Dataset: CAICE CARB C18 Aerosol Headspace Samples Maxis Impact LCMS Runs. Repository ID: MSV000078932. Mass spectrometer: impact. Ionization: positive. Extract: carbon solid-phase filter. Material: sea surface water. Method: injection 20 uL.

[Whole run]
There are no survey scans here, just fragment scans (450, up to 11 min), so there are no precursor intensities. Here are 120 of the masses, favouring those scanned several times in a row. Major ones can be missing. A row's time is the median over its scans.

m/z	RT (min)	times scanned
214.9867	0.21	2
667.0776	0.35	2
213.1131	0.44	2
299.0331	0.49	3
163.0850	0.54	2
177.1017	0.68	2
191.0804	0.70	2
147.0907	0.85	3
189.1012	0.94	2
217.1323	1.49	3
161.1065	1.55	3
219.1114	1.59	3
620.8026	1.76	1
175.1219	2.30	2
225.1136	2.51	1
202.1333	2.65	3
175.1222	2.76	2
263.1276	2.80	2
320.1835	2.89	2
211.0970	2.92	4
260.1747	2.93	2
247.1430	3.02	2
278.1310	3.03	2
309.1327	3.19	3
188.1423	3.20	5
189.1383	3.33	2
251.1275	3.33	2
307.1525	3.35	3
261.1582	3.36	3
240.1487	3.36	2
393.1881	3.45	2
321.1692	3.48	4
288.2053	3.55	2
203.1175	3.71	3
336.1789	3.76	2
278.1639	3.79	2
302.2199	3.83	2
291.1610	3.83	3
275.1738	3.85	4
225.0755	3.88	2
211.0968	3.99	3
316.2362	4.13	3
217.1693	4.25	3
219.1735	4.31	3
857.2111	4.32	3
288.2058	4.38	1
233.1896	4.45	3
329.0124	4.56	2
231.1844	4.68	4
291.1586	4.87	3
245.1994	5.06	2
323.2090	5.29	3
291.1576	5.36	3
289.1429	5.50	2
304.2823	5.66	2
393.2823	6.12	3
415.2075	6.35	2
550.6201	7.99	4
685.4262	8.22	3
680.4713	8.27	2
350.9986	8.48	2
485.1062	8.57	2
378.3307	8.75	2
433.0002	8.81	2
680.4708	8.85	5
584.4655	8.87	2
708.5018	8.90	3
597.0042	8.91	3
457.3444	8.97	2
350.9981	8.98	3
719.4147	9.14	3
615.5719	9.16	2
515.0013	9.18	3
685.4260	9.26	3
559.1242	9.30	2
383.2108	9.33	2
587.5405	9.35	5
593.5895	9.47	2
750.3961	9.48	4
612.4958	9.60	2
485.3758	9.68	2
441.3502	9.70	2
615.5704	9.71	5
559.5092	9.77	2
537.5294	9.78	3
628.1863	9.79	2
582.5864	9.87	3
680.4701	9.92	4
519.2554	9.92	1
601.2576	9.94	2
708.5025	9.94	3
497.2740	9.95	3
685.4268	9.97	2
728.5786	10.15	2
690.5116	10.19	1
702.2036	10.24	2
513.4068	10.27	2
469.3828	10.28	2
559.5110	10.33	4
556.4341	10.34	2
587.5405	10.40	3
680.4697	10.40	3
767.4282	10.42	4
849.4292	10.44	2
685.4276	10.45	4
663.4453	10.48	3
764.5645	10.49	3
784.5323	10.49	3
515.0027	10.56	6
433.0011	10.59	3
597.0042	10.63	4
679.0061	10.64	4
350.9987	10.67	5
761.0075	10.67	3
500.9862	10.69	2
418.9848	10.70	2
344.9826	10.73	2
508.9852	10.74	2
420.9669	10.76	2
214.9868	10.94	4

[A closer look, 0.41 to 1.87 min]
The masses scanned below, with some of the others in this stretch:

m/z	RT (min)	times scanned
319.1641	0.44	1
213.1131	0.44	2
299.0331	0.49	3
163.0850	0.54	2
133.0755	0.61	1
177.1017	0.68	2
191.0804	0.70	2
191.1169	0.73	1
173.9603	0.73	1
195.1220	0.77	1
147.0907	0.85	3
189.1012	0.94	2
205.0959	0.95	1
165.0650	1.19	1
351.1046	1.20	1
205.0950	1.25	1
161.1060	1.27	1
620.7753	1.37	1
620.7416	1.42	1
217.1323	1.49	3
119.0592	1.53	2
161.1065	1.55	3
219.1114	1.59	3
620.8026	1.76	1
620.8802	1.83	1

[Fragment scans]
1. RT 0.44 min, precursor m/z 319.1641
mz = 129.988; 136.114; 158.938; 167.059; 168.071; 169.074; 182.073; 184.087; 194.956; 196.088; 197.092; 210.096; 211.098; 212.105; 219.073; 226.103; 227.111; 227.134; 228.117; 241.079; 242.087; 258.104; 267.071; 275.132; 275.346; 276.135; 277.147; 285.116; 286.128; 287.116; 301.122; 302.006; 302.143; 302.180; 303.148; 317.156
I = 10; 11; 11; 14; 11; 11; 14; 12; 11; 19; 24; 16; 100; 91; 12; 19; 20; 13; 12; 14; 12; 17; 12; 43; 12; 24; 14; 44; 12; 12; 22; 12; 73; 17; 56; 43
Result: Best ion formula, uncertain: C17H23N2O4+. The call may need more than this one scan. Much of the strong signal is not assigned to this ion.

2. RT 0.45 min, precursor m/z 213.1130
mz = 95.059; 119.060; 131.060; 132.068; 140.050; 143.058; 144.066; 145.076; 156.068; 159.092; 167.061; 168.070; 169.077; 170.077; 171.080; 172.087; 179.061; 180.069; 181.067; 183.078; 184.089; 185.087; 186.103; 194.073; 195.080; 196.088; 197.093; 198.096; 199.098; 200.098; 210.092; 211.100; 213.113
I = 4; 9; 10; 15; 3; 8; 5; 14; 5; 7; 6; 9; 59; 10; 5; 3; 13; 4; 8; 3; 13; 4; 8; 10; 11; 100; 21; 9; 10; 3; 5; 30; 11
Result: Ion C12H13N4+, likely [M+H]+ of C12H12N4; structure open.
Fragment ions:
- 95.059 C5H7N2+ (C7H6N2 lost)
- 119.060 C7H7N2+ (C5H6N2 lost)
- 131.060 C8H7N2+ (C4H6N2 lost)
- 143.058 C9H7N2+ (C3H6N2 lost)
- 145.076 C9H9N2+ (C3H4N2 lost)
- 159.092 C10H11N2+ (C2H2N2 lost)
- 167.061 C11H7N2+ (CH6N2 lost)
- 169.077 C11H9N2+ (CH4N2 lost)
- 184.089 C11H10N3+ (CH3N lost)
- 186.103 C11H12N3+ (HCN lost)
- 196.088 C12H10N3+ (NH3 lost)
- 199.098 C11H11N4+ (CH2 lost)
- 213.113 C12H13N4+ precursor
Chance of each structure for C12H12N4 [M+H]+:
- NC1=CC=C2C(N)=CC=C3C(N)=CC=C1N23, p=7%
- NC1=CC2=CC(N)=CC3=CC(N)=CC(=C1)N23, p=4%
- not listed, p=89%

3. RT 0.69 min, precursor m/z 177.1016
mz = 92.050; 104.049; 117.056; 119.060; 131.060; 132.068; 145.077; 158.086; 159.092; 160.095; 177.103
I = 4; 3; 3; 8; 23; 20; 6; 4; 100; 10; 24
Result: Ion C10H13N2O+, likely [M+H]+ of C10H12N2O; structure open.
Fragment ions:
- 119.060 C7H7N2+ (C3H6O lost)
- 131.060 C8H7N2+ (C2H6O lost)
- 145.077 C9H9N2+ (CH4O lost)
- 159.092 C10H11N2+ (H2O lost)
- 177.103 C10H13N2O+ precursor
Chance of each structure for C10H12N2O [M+H]+:
- 3-(1H-benzimidazol-2-yl)propan-1-ol, OCCCc1nc2ccccc2[nH]1, p=45%
- not listed, p=55%

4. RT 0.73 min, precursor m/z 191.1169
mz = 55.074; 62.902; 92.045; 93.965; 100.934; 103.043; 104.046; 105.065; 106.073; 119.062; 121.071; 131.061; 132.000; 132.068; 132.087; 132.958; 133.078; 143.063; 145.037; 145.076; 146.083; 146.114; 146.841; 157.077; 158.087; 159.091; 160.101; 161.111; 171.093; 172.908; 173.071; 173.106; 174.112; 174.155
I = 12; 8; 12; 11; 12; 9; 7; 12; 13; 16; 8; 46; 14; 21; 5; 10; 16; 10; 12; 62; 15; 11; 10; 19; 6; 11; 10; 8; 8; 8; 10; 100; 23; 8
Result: Losses from the precursor: H2O to 173.106, CH4O to 159.091, C2H6O to 145.076. Candidate ion formulas, none certain: C11H15N2O+ 0.93. If right, neutral C11H14N2O, [M+H]+. Under C11H15N2O+: assigned product ions: 173.106 C11H13N2+, 159.091 C10H11N2+, 157.077 C10H9N2+, 145.076 C9H9N2+, 131.061 C8H7N2+, 119.062 C7H7N2+. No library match.

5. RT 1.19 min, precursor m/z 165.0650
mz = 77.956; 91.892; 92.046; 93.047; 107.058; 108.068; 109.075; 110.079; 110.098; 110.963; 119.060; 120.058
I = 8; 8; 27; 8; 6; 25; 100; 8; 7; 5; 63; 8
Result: Ion C8H9N2O2+, likely [M+H]+ of C8H8N2O2; structure open.
Fragment ions:
- 109.075 C6H9N2+ (C2O2 lost)
- 119.060 C7H7N2+ (CH2O2 lost)
Chance of each structure for C8H8N2O2 [M+H]+:
- N-(2-formamidophenyl)formamide, O=CNc1ccccc1NC=O, p=30%
- Nc1ccccc1NC(=O)C=O (in silico), p=7%
- 3-hydroxy-3,4-dihydro-1H-quinoxalin-2-one, O=C1Nc2ccccc2NC1O, p=3%
- not listed, p=60%

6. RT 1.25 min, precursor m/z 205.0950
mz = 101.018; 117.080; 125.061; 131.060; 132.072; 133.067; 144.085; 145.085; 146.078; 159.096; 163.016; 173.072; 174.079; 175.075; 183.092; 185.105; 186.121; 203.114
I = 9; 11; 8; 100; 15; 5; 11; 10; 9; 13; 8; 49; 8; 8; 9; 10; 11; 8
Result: Ion C11H13N2O2+, likely [M+H]+ of C11H12N2O2; structure open.
Fragment ions:
- 125.061 C7H9O2+ (C4H4N2 lost)
- 131.060 C8H7N2+ (C3H6O2 lost)
- 173.072 C10H9N2O+ (CH4O lost)

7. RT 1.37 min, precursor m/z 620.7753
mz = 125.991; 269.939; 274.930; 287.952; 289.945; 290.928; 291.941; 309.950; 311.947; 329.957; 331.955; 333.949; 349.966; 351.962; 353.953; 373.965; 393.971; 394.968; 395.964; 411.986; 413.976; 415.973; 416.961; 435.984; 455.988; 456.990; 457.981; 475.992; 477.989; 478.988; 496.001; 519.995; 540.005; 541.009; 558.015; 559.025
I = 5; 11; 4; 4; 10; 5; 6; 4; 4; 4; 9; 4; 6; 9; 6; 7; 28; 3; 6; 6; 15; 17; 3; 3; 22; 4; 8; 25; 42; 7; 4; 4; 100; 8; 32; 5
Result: Likely inorganic or metal-containing ion.

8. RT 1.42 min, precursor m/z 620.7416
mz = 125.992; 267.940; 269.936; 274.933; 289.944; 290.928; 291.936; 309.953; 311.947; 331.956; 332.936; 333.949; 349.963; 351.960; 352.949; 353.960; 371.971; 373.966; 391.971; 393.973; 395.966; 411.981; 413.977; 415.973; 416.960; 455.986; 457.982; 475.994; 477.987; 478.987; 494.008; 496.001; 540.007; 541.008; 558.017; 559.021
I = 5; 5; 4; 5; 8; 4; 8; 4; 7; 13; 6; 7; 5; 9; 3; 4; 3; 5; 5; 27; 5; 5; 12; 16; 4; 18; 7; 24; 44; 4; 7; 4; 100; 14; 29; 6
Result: Likely inorganic or metal-containing ion.

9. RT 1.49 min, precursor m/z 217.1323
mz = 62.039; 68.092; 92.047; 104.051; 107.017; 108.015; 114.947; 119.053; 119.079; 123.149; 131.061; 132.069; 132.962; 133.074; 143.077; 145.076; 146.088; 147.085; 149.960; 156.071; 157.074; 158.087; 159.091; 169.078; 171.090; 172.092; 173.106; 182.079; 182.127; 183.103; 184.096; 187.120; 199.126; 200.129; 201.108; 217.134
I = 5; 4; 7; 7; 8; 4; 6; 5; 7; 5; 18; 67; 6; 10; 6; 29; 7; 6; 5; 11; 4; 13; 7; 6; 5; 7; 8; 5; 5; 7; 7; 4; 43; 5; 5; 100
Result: Ion C13H17N2O+, likely [M+H]+ of C13H16N2O; structure open. Likely class: Benzimidazoles.
Fragment ions:
- 104.051 C7H6N+ (C6H11NO lost)
- 131.061 C8H7N2+ (C5H10O lost)
- 145.076 C9H9N2+ (C4H8O lost)
- 159.091 C10H11N2+ (C3H6O lost)
- 171.090 C11H11N2+ (C2H6O lost)
- 173.106 C11H13N2+ (C2H4O lost)
- 217.134 C13H17N2O+ precursor
Chance of each structure for C13H16N2O [M+H]+:
- 6-(1H-benzimidazol-2-yl)hexanal, O=CCCCCCc1nc2ccccc2[nH]1, p=14%
- 6-(1H-benzimidazol-2-yl)hexan-2-one, CC(=O)CCCCc1nc2ccccc2[nH]1, p=9%
- 1-[3-(1H-benzimidazol-2-yl)propyl]cyclopropan-1-ol, OC1(CCCc2nc3ccccc3[nH]2)CC1, p=4%
- not listed, p=73%

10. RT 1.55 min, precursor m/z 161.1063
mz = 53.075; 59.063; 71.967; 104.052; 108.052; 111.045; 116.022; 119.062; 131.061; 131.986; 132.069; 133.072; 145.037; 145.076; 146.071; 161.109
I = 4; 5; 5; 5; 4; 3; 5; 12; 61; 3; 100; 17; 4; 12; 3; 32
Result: [M+H]+ of C10H12N2, probably 2-propyl-1H-benzimidazole, CCCc1nc2ccccc2[nH]1. A better scan would help confirm this.
Fragment ions:
- 119.062 C7H7N2+ (C3H6 lost)
- 131.061 C8H7N2+ (C2H6 lost)
- 145.076 C9H9N2+ (CH4 lost)
- 161.109 C10H13N2+ precursor
Chance of each structure for C10H12N2 [M+H]+:
- 2-propyl-1H-benzimidazole, CCCc1nc2ccccc2[nH]1, p=77%
- not listed, p=23%

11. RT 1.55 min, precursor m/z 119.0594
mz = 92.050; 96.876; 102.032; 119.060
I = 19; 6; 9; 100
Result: Ion C7H7N2+, likely [M+H]+ of C7H6N2; structure open.
Fragment ions:
- 92.050 C6H6N+ (HCN lost)
- 102.032 C7H4N+ (NH3 lost)
- 119.060 C7H7N2+ precursor
Chance of each structure for C7H6N2 [M+H]+:
- Indazole, c1ccc2[nH]ncc2c1, p=37%
- 2-(1H-azirin-2-yl)pyridine, C1=C(c2ccccn2)N1, p=12%
- 3-Aminobenzonitril, N#Cc1cccc(N)c1, p=6%
- not listed, p=45%

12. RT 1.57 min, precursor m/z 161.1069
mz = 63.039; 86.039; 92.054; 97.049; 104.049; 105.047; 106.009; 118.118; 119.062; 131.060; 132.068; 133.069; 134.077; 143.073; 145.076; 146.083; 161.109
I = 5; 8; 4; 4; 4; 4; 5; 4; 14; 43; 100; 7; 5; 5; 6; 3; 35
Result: Ion C10H13N2+, likely [M+H]+ of C10H12N2; structure open.
Fragment ions:
- 119.062 C7H7N2+ (C3H6 lost)
- 131.060 C8H7N2+ (C2H6 lost)
- 145.076 C9H9N2+ (CH4 lost)
- 161.109 C10H13N2+ precursor
Chance of each structure for C10H12N2 [M+H]+:
- 2-propyl-1H-benzimidazole, CCCc1nc2ccccc2[nH]1, p=24%
- not listed, p=76%

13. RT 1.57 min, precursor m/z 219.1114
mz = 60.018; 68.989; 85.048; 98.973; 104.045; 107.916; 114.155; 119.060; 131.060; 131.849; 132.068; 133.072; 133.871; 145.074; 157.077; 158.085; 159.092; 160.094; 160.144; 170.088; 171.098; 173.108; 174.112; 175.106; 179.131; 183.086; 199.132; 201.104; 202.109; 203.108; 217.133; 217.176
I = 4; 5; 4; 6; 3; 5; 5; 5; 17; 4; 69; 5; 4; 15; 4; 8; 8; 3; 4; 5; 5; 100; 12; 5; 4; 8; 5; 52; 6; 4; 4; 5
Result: Tentatively 5-(1H-benzimidazol-2-yl)pentanoic acid, O=C(O)CCCCc1nc2ccccc2[nH]1 (C12H14N2O2, [M+H]+). Likely class: Benzimidazoles.
Fragment ions:
- 119.060 C7H7N2+ (C5H8O2 lost)
- 131.060 C8H7N2+ (C4H8O2 lost)
- 145.074 C9H9N2+ (C3H6O2 lost)
- 157.077 C10H9N2+ (C2H6O2 lost)
- 159.092 C10H11N2+ (C2H4O2 lost)
- 173.108 C11H13N2+ (CH2O2 lost)
- 201.104 C12H13N2O+ (H2O lost)
Chance of each structure for C12H14N2O2 [M+H]+:
- 5-(1H-benzimidazol-2-yl)pentanoic acid, O=C(O)CCCCc1nc2ccccc2[nH]1, p=52%
- 5-pyrazolo[1,5-a]pyridin-2-ylpentanoic acid, O=C(O)CCCCc1cc2ccccn2n1, p=3%
- not listed, p=45%

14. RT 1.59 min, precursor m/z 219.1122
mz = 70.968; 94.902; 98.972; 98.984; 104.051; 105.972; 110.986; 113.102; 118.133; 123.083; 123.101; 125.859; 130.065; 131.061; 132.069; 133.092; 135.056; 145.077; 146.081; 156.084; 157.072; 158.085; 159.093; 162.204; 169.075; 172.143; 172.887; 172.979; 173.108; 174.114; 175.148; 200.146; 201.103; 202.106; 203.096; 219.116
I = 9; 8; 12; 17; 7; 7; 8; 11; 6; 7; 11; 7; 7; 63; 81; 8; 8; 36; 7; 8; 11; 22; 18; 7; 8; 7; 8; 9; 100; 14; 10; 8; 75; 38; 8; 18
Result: Tentatively 5-(1H-benzimidazol-2-yl)pentanoic acid, O=C(O)CCCCc1nc2ccccc2[nH]1 (C12H14N2O2, [M+H]+). Likely class: Benzimidazoles.
Fragment ions:
- 104.051 C7H6N+ (C5H9NO2 lost)
- 130.065 C9H8N+ (C3H7NO2 lost)
- 131.061 C8H7N2+ (C4H8O2 lost)
- 135.056 C7H7N2O+ (C5H8O lost)
- 145.077 C9H9N2+ (C3H6O2 lost)
- 159.093 C10H11N2+ (C2H4O2 lost)
- 169.075 C11H9N2+
- 173.108 C11H13N2+ (CH2O2 lost)
- 201.103 C12H13N2O+ (H2O lost)
Chance of each structure for C12H14N2O2 [M+H]+:
- 5-(1H-benzimidazol-2-yl)pentanoic acid, O=C(O)CCCCc1nc2ccccc2[nH]1, p=51%
- 5-pyrazolo[1,5-a]pyridin-2-ylpentanoic acid, O=C(O)CCCCc1cc2ccccn2n1, p=3%
- not listed, p=46%

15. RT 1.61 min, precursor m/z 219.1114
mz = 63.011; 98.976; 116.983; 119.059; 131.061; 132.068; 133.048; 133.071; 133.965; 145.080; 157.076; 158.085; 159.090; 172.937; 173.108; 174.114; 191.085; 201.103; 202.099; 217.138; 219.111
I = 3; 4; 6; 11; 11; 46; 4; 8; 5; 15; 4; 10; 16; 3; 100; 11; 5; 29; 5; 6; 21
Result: Tentatively 5-(1H-benzimidazol-2-yl)pentanoic acid, O=C(O)CCCCc1nc2ccccc2[nH]1 (C12H14N2O2, [M+H]+). Likely class: Benzimidazoles.
Fragment ions:
- 119.059 C7H7N2+ (C5H8O2 lost)
- 131.061 C8H7N2+ (C4H8O2 lost)
- 159.090 C10H11N2+ (C2H4O2 lost)
- 173.108 C11H13N2+ (CH2O2 lost)
- 201.103 C12H13N2O+ (H2O lost)
- 219.111 C12H15N2O2+ precursor
Chance of each structure for C12H14N2O2 [M+H]+:
- 5-(1H-benzimidazol-2-yl)pentanoic acid, O=C(O)CCCCc1nc2ccccc2[nH]1, p=53%
- 5-pyrazolo[1,5-a]pyridin-2-ylpentanoic acid, O=C(O)CCCCc1cc2ccccn2n1, p=3%
- not listed, p=44%

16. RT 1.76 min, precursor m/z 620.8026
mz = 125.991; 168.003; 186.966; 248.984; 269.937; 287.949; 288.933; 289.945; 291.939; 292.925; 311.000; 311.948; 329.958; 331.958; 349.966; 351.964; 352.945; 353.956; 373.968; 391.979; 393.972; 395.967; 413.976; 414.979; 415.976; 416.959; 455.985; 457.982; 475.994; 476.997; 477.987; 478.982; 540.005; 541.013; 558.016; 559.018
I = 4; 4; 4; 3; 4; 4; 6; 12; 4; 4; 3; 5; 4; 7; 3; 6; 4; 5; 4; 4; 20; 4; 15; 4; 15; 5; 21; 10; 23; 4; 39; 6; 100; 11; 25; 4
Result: Likely inorganic or metal-containing ion.

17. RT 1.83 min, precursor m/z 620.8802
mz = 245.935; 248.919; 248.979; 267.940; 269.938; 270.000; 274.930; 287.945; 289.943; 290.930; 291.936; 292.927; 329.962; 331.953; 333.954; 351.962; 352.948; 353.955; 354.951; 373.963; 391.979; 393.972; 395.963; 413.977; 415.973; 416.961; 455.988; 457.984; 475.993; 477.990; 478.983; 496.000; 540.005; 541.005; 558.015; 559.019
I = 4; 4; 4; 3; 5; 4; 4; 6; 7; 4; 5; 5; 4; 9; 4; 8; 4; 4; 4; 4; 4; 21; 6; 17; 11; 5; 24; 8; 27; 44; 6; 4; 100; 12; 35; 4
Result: Likely inorganic or metal-containing ion.

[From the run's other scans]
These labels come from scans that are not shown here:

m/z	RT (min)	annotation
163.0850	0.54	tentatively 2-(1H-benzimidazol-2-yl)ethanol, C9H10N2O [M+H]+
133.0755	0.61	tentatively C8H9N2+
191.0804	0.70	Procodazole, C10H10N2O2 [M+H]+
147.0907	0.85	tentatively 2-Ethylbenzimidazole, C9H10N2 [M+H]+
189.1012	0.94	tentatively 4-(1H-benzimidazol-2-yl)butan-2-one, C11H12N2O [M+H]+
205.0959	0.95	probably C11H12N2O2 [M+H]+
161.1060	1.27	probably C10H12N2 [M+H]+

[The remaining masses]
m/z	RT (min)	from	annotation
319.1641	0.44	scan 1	tentatively C17H23N2O4+ (the spectrum may be mixed)
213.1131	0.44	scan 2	probably C12H12N4 [M+H]+
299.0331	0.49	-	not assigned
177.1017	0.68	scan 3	probably C10H12N2O [M+H]+
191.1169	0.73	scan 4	not assigned
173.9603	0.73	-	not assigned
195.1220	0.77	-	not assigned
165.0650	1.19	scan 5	probably C8H8N2O2 [M+H]+
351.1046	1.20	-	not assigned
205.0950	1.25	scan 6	probably C11H12N2O2 [M+H]+
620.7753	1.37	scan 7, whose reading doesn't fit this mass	not assigned
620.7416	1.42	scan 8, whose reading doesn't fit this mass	not assigned
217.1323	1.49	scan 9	probably C13H16N2O [M+H]+
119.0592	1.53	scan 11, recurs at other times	probably C7H6N2 [M+H]+ (perhaps background, or a peak's tail)
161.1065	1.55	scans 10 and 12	likely 2-propyl-1H-benzimidazole, C10H12N2 [M+H]+
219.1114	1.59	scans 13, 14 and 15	tentatively 5-(1H-benzimidazol-2-yl)pentanoic acid, C12H14N2O2 [M+H]+
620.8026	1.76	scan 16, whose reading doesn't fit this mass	not assigned
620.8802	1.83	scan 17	probably an inorganic or metal-containing ion